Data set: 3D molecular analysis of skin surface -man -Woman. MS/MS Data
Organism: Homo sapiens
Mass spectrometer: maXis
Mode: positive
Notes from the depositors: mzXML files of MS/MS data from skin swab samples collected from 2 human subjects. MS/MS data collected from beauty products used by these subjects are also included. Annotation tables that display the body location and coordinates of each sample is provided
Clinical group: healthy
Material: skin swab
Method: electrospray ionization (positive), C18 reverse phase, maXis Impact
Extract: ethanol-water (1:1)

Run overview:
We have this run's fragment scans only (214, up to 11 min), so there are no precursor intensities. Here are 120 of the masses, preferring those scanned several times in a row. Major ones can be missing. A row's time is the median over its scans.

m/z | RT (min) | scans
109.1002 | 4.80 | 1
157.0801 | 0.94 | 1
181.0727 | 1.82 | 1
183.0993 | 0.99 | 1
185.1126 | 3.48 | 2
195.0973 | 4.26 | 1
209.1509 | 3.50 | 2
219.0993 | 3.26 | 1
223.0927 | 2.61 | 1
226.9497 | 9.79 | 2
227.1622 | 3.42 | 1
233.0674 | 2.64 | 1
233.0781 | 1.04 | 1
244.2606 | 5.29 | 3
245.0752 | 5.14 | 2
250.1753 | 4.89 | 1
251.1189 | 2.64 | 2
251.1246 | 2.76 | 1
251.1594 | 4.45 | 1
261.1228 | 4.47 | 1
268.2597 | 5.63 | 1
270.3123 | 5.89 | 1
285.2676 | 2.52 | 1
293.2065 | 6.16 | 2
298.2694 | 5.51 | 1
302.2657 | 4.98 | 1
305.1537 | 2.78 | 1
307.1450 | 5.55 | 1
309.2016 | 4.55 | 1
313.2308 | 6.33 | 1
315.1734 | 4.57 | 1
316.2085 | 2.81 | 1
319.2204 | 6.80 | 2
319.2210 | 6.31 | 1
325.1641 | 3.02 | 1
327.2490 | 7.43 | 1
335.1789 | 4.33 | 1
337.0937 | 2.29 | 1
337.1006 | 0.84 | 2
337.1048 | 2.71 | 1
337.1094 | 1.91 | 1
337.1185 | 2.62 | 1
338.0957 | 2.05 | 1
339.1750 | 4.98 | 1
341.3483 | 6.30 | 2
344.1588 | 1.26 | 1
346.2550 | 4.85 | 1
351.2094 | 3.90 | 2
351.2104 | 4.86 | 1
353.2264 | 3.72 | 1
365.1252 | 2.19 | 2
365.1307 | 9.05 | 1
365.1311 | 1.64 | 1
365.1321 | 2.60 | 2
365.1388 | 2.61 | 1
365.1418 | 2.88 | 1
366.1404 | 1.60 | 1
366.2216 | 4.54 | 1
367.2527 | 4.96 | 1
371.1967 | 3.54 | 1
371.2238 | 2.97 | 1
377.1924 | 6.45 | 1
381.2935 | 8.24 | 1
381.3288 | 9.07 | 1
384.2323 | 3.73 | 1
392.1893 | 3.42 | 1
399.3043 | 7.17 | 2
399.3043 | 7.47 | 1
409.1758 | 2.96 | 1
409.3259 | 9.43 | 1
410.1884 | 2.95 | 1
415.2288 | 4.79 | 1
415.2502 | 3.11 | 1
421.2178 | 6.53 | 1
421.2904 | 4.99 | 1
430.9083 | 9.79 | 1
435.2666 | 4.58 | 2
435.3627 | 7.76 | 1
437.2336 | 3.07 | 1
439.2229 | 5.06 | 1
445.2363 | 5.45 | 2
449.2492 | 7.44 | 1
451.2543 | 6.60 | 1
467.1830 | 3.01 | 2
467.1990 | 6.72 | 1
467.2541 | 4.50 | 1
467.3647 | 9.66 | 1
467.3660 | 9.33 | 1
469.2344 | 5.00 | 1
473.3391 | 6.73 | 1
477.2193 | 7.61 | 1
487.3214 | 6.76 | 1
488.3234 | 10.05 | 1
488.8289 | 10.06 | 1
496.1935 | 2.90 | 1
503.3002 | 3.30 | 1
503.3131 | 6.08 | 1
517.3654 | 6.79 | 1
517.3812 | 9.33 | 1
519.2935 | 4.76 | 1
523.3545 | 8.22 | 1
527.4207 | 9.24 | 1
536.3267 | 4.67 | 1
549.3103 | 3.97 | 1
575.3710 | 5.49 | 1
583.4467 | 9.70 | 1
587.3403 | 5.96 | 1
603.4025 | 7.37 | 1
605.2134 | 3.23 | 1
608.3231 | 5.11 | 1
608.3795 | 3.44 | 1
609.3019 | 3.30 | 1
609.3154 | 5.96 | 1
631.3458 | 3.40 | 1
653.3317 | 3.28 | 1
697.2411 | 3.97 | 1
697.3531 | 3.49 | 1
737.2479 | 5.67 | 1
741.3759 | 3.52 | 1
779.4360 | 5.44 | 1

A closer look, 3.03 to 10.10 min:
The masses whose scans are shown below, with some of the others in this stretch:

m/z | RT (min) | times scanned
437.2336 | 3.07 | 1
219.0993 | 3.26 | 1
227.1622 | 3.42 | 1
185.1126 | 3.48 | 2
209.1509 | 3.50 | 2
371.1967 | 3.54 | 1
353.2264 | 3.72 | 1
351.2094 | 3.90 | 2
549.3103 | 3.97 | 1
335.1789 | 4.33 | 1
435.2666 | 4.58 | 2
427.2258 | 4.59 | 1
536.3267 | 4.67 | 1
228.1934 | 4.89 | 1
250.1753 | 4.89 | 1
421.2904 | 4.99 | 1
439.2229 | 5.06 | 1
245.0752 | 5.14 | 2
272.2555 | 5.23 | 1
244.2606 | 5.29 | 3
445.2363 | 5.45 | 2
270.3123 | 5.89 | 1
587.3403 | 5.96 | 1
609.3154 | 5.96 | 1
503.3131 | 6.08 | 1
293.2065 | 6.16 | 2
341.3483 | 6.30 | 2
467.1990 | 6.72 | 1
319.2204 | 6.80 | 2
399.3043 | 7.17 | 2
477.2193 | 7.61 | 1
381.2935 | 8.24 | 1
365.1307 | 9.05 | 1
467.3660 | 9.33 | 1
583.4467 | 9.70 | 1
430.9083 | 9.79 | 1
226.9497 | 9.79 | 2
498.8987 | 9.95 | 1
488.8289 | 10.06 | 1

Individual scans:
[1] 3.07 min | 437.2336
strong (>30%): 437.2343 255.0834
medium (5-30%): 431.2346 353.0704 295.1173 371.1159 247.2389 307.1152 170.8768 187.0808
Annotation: Best ion formula, uncertain: C18H38NaO10+. Another ion of the same compound would help confirm this. Much of the strong signal is not assigned to this ion.

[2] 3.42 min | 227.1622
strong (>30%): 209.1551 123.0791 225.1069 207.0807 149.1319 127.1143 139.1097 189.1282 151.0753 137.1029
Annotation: Best ion formula, uncertain: C13H23O3+. A better scan would help confirm this. Much of the strong signal is not assigned to this ion.

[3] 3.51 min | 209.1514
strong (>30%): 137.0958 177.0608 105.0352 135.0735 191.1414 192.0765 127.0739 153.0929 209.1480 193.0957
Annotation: Best ion formula, uncertain: C13H21O2+. A better scan would help confirm this. Much of the strong signal is not assigned to this ion.

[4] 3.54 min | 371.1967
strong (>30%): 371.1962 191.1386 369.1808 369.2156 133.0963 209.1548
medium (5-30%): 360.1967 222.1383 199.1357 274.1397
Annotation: Best ion formula, uncertain: C21H27N2O4+.

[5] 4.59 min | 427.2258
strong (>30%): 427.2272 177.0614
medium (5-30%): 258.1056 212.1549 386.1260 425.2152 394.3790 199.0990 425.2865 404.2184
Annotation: Best ion formula, uncertain: C20H36NaO8+. Another ion of the same compound would help confirm this. Much of the strong signal is not assigned to this ion.

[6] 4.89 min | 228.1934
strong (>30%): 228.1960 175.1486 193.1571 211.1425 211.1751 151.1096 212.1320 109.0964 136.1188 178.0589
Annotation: Best ion formula, uncertain: C13H26NO2+. A better scan would help confirm this. Much of the strong signal is not assigned to this ion.

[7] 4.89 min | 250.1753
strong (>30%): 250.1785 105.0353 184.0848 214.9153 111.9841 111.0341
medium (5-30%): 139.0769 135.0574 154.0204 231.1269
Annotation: Best ion formula, uncertain: C13H25NNaO2+. Another ion of the same compound would help confirm this. Much of the strong signal is not assigned to this ion.

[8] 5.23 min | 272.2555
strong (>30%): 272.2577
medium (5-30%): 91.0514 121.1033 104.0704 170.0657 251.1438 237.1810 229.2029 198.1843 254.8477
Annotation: Best ion formula, uncertain: C16H34NO2+. A better scan would help confirm this.

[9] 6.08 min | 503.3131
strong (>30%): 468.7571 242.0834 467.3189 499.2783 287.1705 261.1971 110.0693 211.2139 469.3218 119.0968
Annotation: Best ion formula, uncertain: C26H48O7P+. Another ion of the same compound would help confirm this. Much of the strong signal is not assigned to this ion.

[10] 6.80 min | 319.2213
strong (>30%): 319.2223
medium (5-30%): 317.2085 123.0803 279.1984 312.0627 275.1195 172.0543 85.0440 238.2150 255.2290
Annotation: Best ion formula, uncertain: C18H32NaO3+. Another ion of the same compound would help confirm this.

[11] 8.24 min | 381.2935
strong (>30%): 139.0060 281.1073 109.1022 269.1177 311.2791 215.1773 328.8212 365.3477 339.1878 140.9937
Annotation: Best ion formula, uncertain: C21H42NaO4+. Another ion of the same compound would help confirm this.

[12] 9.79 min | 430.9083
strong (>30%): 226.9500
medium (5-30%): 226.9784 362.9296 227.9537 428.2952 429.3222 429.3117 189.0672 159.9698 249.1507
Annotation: Likely inorganic or metal-containing ion. A better scan would help confirm this.

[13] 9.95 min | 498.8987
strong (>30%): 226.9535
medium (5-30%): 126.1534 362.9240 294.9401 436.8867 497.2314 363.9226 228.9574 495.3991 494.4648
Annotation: Likely salt cluster ion.

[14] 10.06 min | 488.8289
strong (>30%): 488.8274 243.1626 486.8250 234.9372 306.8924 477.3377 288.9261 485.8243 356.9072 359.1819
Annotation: Likely inorganic or metal-containing ion.

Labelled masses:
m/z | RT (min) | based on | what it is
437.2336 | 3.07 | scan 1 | tentatively C18H38NaO10+ (the spectrum may be mixed)
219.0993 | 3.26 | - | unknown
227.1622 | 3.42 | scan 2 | tentatively C13H23O3+ (the spectrum may be mixed)
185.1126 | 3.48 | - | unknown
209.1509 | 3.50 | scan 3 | tentatively C13H21O2+ (the spectrum may be mixed)
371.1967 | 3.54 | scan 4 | tentatively C21H27N2O4+
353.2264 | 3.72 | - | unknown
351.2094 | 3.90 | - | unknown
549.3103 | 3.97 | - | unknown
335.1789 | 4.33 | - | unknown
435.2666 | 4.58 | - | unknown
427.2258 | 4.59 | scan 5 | tentatively C20H36NaO8+ (the spectrum may be mixed)
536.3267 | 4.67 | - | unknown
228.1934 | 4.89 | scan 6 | tentatively C13H26NO2+ (the spectrum may be mixed)
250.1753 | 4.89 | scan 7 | tentatively C13H25NNaO2+ (the spectrum may be mixed)
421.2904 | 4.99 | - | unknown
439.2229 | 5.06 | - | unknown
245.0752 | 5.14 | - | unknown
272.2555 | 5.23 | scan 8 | tentatively C16H34NO2+
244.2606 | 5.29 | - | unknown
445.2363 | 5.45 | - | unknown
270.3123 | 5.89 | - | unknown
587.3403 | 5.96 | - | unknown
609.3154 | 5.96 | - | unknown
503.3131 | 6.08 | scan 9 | tentatively C26H48O7P+ (the spectrum may be mixed)
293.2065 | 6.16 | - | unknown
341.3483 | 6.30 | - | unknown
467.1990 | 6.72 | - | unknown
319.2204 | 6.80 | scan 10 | tentatively C18H32NaO3+
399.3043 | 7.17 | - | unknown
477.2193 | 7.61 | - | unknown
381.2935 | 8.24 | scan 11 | tentatively C21H42NaO4+
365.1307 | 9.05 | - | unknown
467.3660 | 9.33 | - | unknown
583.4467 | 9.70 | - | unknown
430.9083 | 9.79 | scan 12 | probably an inorganic or metal-containing ion
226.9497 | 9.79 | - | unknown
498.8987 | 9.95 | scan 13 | probably a salt cluster ion
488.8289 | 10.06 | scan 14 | probably an inorganic or metal-containing ion